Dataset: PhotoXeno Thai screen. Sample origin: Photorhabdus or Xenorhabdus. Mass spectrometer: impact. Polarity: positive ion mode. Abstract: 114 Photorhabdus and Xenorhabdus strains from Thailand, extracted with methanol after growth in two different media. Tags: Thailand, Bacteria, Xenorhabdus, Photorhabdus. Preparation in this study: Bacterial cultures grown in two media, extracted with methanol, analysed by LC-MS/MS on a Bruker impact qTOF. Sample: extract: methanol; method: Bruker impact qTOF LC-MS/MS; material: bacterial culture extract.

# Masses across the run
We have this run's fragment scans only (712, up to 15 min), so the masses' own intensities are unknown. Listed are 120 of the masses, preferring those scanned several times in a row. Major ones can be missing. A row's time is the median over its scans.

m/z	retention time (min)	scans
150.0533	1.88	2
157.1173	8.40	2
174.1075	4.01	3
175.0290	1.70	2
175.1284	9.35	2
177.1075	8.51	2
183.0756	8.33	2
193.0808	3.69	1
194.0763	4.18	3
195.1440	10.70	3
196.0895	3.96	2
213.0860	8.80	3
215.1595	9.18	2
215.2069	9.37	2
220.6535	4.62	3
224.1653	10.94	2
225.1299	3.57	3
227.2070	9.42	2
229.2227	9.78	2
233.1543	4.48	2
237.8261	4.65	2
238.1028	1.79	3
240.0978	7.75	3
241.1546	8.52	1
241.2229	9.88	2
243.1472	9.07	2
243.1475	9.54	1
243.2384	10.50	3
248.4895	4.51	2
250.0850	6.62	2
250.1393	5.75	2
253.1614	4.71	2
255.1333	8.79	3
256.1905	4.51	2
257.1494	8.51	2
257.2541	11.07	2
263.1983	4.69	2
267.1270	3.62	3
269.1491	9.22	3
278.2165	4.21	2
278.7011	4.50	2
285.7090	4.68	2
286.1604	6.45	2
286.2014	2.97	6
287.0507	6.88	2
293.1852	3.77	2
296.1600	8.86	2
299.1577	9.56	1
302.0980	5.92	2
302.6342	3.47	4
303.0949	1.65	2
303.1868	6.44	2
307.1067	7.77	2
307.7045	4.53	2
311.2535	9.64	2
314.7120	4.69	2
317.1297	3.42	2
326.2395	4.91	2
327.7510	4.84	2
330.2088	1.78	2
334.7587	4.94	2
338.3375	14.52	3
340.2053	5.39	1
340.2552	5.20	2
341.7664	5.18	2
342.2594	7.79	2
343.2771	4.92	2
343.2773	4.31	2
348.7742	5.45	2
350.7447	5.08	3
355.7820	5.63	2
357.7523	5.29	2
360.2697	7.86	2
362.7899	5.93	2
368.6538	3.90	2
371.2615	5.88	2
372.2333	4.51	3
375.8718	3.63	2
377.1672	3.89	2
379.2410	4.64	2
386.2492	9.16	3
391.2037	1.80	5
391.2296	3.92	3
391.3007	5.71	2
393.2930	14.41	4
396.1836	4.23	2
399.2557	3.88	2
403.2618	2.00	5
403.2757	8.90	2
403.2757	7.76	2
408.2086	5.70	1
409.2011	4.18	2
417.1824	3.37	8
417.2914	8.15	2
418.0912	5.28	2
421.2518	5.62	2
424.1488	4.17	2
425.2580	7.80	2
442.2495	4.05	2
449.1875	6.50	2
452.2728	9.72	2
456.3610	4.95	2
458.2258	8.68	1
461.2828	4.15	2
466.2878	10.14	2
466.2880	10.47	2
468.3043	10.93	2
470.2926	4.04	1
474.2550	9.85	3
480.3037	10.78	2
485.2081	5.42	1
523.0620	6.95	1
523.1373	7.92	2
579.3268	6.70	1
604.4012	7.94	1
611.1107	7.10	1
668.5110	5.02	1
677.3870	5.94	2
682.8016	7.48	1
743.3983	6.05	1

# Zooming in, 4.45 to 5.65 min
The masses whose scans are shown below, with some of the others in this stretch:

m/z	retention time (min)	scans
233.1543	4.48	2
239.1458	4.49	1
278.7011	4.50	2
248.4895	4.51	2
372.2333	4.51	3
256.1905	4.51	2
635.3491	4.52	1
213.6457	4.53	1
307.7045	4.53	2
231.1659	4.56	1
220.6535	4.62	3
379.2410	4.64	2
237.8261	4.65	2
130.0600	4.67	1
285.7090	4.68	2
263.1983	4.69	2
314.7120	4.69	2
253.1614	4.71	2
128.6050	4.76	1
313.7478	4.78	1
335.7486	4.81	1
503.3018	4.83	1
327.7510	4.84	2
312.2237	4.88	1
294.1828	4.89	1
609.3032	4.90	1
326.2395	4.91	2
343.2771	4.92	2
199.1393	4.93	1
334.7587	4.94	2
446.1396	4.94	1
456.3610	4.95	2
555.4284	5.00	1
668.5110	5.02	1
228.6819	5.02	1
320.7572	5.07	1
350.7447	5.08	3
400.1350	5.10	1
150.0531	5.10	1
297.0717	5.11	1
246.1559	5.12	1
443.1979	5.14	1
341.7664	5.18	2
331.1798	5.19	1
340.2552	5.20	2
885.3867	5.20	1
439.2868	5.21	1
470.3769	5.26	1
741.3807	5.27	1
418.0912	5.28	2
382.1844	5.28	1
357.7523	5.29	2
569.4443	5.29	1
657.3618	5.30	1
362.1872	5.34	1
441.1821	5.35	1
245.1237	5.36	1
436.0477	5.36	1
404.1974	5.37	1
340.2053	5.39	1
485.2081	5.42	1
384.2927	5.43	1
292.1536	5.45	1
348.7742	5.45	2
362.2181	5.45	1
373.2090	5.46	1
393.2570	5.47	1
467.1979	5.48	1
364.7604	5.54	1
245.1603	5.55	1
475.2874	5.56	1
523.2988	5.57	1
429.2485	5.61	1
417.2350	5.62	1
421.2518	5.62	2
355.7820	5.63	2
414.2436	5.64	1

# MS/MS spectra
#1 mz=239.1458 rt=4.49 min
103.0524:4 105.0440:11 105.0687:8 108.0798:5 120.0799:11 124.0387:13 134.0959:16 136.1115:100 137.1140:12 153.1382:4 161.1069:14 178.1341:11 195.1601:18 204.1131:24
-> Ion formula probably C11H19N4O2+. This spectrum alone may not be enough to confirm it. Confidence 0.53.
Annotated peaks: 103.0524 = C8H7+; 105.0440 = C6H5N2+; 105.0687 = C8H9+; 108.0798 = C7H10N+; 120.0799 = C8H10N+; 124.0387 = C6H6NO2+; 134.0959 = C9H12N+; 136.1115 = C9H14N+; 153.1382 = C9H17N2+ (loss of C2H2N2O2); 161.1069 = C10H13N2+ (loss of CH6N2O2); 178.1341 = C10H16N3+ (loss of CH3NO2); 195.1601 = C10H19N4+ (loss of CO2); 204.1131 = C11H14N3O+ (loss of H2O + NH3)

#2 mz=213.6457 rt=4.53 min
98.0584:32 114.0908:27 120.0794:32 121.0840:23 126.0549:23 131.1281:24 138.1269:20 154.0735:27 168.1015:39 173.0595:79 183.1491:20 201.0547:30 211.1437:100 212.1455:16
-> Formula: undetermined. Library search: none.

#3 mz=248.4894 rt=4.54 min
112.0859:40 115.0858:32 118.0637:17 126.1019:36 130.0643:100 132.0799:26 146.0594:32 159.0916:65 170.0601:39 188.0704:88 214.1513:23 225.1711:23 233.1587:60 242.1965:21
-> Formula: undetermined. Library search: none.

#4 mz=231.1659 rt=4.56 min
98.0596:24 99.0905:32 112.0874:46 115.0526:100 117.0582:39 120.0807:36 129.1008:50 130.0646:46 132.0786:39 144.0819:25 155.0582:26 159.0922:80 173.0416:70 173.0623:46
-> Formula: undetermined. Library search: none.

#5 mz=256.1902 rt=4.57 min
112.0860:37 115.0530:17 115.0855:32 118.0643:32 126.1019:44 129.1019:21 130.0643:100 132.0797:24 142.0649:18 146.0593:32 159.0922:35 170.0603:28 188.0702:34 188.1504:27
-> Candidate ion formulas, none certain: C14H26NO3+ 0.35. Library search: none.

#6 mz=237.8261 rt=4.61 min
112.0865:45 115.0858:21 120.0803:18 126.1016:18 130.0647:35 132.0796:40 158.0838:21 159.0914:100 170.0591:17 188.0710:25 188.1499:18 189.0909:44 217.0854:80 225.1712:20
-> Formula: undetermined. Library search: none.

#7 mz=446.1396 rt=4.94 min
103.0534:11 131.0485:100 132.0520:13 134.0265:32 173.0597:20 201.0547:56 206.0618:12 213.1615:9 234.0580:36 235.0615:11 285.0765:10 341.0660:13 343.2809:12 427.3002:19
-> Candidate ion formulas, none certain: C26H24NO4S+ 0.11. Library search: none.

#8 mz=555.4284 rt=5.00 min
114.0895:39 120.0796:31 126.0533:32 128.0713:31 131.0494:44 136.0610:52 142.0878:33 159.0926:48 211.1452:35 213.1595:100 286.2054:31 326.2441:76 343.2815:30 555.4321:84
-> Formula: undetermined. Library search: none.

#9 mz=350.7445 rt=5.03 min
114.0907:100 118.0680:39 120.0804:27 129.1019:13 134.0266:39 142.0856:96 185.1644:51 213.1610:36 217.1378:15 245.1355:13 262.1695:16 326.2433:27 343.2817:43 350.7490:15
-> Formula: undetermined. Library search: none.

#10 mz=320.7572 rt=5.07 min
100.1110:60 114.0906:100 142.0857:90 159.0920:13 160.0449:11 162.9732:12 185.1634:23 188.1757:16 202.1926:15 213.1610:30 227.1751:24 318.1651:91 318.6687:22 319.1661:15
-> Low-mass fragments fit 100.1110 C6H14N+. Formula: undetermined. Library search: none.

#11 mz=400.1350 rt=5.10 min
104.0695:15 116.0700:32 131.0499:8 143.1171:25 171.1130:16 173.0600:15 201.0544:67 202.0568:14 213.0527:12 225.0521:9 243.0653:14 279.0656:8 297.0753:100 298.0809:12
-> Low-mass fragments fit 116.0700 C5H10NO2+, 104.0695 C4H10NO2+. Candidate ion formulas, none certain: C13H26N3O9S+ 0.10. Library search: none.

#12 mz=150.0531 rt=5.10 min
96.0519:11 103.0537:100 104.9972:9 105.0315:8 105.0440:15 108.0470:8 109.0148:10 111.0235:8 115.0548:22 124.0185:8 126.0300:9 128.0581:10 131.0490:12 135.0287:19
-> Ion formula probably C8H8NO2+.

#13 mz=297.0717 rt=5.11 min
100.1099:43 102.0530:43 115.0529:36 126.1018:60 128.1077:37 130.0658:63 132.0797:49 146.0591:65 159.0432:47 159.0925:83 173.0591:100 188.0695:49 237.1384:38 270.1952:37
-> Low-mass fragments fit 102.0530 C4H8NO2+, 100.1099 C6H14N+. Formula: undetermined. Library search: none.

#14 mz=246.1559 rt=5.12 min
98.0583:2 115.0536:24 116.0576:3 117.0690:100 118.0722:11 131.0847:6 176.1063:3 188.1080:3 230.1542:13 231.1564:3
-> Candidate ion formulas, none certain: C14H20N3O+ 0.14. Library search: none.

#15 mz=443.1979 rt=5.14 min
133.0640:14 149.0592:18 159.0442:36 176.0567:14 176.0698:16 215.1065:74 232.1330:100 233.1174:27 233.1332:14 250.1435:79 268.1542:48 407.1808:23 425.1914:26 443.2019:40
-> Likely Amicoumacin B, CC(C)CC(NC(=O)C(O)C(O)C(N)CC(=O)O)C(O)Cc1cccc(O)c1C(=O)O (C20H30N2O9, [M+H]+). Confidence 0.74. Likely class: Carboxylic acids and derivatives.
Chance of each structure for C20H30N2O9 [M+H]+: Amicoumacin B, CC(C)CC(NC(=O)C(O)C(O)C(N)CC(=O)O)C(O)Cc1cccc(O)c1C(=O)O 74%; something else 26%
Annotated peaks: 133.0640 = C9H9O+; 149.0592 = C9H9O2+; 159.0442 = C10H7O2+; 176.0698 = C10H10NO2+; 215.1065 = C14H15O2+; 232.1330 = C14H18NO2+; 233.1174 = C14H17O3+; 233.1332 = C18H17+; 250.1435 = C14H20NO3+; 268.1542 = C14H22NO4+ (piece *NC(CC(C)C)C(O)Cc1cccc(O)c1C(=O)O); 407.1808 = C20H27N2O7+ (loss of 2 H2O); 425.1914 = C20H29N2O8+ (loss of H2O); 443.2019 = precursor

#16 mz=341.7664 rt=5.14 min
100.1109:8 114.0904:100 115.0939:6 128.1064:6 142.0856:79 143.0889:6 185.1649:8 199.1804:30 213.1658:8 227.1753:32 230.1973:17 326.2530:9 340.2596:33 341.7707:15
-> Low-mass fragments fit 100.1109 C6H14N+. Formula: undetermined. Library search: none.

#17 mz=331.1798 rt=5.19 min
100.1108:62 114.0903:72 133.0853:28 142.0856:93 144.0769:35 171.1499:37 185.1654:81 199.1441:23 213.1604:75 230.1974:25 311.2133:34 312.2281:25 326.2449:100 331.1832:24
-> Low-mass fragments fit 171.1499 C9H19N2O+, 100.1108 C6H14N+. Formula: undetermined. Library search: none.

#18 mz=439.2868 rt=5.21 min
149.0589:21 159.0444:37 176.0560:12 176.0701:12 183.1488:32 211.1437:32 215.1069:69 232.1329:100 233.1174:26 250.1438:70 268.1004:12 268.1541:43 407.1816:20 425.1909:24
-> Ion formula probably C22H39N4O5+. Confidence 0.59.
Annotated peaks: 149.0589 = C9H9O2+; 159.0444 = C10H7O2+; 176.0560 = C6H10NO5+; 176.0701 = C10H10NO2+; 183.1488 = C10H19N2O+; 211.1437 = C11H19N2O2+; 215.1069 = C14H15O2+; 232.1329 = C14H18NO2+; 233.1174 = C14H17O3+; 250.1438 = C14H20NO3+; 268.1541 = C14H22NO4+

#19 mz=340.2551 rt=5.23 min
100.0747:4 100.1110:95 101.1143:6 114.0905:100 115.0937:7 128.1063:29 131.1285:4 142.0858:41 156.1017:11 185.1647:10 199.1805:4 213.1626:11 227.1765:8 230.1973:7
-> Low-mass fragments fit 100.1110 C6H14N+. Candidate ion formulas, none certain: C18H34N3O3+ 0.09. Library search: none.

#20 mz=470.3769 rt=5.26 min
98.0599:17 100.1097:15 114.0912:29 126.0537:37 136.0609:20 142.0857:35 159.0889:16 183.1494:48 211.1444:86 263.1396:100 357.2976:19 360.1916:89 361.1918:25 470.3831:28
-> Low-mass fragments fit 100.1097 C6H14N+. Formula: undetermined. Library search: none.

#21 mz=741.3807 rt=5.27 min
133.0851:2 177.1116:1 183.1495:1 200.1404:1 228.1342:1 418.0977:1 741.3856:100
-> Ion formula probably C36H53N8O9+. This scan alone may not settle the call. Confidence 0.70.
Chance of each structure for C36H52N8O9 [M+H]+: CCC(C)C(NC(=O)C1CCCN1C(=O)CNC(=O)C1CCCN1C(=O)C(N)Cc1ccccc1)C(=O)N1CCCC1C(=O)NC(CC(N)=O)C(=O)O 30%; something else 70%
Annotated peaks: 183.1495 = C10H19N2O+; 228.1342 = C10H18N3O3+; 418.0977 = C17H16N5O8+; 741.3856 = precursor

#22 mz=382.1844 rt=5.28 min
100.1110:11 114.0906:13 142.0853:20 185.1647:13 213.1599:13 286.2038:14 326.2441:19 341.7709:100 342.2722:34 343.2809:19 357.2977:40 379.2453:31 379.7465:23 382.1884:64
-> Ion formula probably C19H28NO7+. This scan alone may not settle the call. Some main peaks are unassigned, so the spectrum may be mixed.

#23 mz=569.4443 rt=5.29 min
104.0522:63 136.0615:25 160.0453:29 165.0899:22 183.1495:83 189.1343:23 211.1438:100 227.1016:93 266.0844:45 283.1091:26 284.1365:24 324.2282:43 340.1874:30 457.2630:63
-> Formula: undetermined. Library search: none.

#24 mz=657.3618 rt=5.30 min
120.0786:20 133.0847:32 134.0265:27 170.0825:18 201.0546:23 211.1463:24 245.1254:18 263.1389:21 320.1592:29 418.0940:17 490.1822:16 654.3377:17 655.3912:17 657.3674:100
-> Ion formula probably C28H58NaO15+. This ion alone may not settle the call.

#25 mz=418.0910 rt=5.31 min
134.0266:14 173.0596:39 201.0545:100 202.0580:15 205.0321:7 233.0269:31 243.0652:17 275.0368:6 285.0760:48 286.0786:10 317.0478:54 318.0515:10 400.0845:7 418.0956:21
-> Ion formula probably C20H20NO7S+. Confidence 0.51.
Annotated peaks: 134.0266 = C4H8NO2S+; 173.0596 = C11H9O2+; 233.0269 = C12H9O3S+; 275.0368 = C14H11O4S+; 317.0478 = C16H13O5S+; 400.0845 = C20H18NO6S+ (loss of H2O); 418.0956 = precursor

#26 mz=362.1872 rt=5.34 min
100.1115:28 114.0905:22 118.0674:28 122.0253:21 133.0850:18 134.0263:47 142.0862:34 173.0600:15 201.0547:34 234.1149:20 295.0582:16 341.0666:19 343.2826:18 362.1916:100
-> Low-mass fragments fit 100.1115 C6H14N+. Formula: undetermined. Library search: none.

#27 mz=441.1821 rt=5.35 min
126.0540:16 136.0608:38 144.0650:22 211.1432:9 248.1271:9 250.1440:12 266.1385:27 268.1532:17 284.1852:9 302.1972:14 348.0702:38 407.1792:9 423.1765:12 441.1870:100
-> C20H29N2O9+; most likely C20H28N2O9 as [M+H]+. No structure assigned. This scan alone may not settle the call. Confidence 0.72.
Annotated peaks: 126.0540 = C6H8NO2+; 136.0608 = C4H10NO4+; 144.0650 = C6H10NO3+; 211.1432 = C11H19N2O2+; 248.1271 = C14H18NO3+; 250.1440 = C14H20NO3+; 266.1385 = C14H20NO4+; 268.1532 = C14H22NO4+; 284.1852 = C15H26NO4+; 423.1765 = C20H27N2O8+ (loss of H2O); 441.1870 = precursor

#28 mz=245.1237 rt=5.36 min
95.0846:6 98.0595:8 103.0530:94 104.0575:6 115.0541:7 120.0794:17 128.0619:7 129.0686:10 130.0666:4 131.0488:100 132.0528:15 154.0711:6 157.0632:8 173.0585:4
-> Ion formula probably C14H17N2O2+. This scan alone may not settle the call. Confidence 0.63.
Annotated peaks: 95.0846 = C7H11+; 98.0595 = C5H8NO+; 103.0530 = C8H7+; 115.0541 = C9H7+; 120.0794 = C8H10N+; 129.0686 = C10H9+; 131.0488 = C9H7O+; 157.0632 = C11H9O+ (loss of C3H8N2O); 173.0585 = C11H9O2+ (loss of C3H8N2)

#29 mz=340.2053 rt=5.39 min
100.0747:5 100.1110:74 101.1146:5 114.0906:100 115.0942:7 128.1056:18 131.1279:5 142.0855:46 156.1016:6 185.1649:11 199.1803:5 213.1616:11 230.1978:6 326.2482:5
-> Low-mass fragments fit 131.1279 C5H15N4+, 100.1110 C6H14N+. Formula: undetermined. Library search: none.

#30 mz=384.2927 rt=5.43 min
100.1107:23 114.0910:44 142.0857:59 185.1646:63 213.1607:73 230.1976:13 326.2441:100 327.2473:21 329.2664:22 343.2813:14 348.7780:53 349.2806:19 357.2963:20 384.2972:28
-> Low-mass fragments fit 100.1107 C6H14N+. Formula: undetermined. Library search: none.

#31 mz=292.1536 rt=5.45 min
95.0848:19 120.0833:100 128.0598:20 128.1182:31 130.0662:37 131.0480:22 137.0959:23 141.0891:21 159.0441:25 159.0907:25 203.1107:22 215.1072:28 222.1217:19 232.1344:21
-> Ion formula probably C16H22NO4+. Confidence 0.57.
Annotated peaks: 95.0848 = C7H11+; 130.0662 = C9H8N+; 131.0480 = C9H7O+; 137.0959 = C9H13O+; 141.0891 = C8H13O2+; 159.0441 = C10H7O2+; 215.1072 = C14H15O2+ (loss of C2H7NO2); 232.1344 = C14H18NO2+ (loss of C2H4O2)

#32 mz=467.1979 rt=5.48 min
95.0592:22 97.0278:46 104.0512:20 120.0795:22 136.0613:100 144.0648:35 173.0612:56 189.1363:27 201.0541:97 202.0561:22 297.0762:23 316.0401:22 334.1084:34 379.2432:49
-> Ion formula probably C22H31N2O9+. This ion alone may not settle the call. Confidence 0.58.
Annotated peaks: 95.0592 = C5H7N2+; 97.0278 = C5H5O2+; 120.0795 = C8H10N+; 136.0613 = C4H10NO4+; 144.0648 = C6H10NO3+; 189.1363 = C12H17N2+; 201.0541 = C12H9O3+

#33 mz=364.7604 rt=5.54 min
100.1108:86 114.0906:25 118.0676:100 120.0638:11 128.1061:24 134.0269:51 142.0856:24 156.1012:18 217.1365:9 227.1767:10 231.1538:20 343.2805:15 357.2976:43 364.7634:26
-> Low-mass fragments fit 120.0638 C4H10NO3+, 100.1108 C6H14N+. Formula: undetermined. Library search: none.

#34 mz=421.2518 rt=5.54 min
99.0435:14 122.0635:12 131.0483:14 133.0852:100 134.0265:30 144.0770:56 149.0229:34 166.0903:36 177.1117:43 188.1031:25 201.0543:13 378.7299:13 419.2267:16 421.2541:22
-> Formula: undetermined. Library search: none.

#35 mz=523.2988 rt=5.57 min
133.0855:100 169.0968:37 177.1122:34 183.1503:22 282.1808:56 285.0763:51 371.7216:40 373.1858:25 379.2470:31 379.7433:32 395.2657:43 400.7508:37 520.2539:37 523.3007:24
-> Ion formula probably C30H44NaO6+. Confidence 0.51.
Annotated peaks: 285.0763 = C16H13O5+; 523.3007 = precursor

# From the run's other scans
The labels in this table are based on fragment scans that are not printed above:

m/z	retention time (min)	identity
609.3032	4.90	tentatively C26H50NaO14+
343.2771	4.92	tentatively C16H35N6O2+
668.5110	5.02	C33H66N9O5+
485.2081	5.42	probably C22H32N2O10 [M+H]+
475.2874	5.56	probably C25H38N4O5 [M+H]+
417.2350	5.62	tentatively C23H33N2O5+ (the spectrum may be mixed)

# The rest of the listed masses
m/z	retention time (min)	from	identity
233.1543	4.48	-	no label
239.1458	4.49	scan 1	tentatively C11H19N4O2+
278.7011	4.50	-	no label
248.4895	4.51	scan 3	no label
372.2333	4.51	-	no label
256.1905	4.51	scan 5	no label
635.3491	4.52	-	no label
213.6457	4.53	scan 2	no label
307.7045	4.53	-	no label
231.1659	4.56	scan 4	no label
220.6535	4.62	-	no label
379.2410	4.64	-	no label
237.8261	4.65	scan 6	no label
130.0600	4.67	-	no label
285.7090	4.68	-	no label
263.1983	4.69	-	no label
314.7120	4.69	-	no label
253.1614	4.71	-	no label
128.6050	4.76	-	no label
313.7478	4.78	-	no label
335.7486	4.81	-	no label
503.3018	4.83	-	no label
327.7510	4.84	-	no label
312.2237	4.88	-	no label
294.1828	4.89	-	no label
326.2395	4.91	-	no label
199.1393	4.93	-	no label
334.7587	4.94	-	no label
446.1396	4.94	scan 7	no label
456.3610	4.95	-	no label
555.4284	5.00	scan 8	no label
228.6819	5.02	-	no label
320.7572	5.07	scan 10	no label
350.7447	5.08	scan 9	no label
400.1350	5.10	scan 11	no label
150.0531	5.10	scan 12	tentatively C8H8NO2+
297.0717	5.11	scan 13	no label
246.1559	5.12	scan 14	no label
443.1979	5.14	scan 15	likely Amicoumacin B, C20H30N2O9 [M+H]+
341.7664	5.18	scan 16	no label
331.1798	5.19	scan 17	no label
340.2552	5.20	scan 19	no label
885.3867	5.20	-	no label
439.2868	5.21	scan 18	tentatively C22H39N4O5+
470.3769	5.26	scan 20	no label
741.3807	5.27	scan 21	tentatively C36H53N8O9+
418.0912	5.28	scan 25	tentatively C20H20NO7S+
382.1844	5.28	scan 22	tentatively C19H28NO7+ (the spectrum may be mixed)
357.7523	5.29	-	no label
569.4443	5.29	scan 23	no label
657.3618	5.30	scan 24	tentatively C28H58NaO15+
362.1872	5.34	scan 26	no label
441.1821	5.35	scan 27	probably C20H28N2O9 [M+H]+
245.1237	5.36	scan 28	tentatively C14H17N2O2+
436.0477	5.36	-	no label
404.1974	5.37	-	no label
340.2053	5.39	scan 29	no label
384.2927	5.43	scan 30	no label
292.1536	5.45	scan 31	tentatively C16H22NO4+
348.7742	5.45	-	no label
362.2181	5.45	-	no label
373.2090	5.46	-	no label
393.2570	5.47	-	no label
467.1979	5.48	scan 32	tentatively C22H31N2O9+
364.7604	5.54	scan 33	no label
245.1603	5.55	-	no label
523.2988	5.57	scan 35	tentatively C30H44NaO6+
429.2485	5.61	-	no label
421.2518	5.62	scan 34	no label
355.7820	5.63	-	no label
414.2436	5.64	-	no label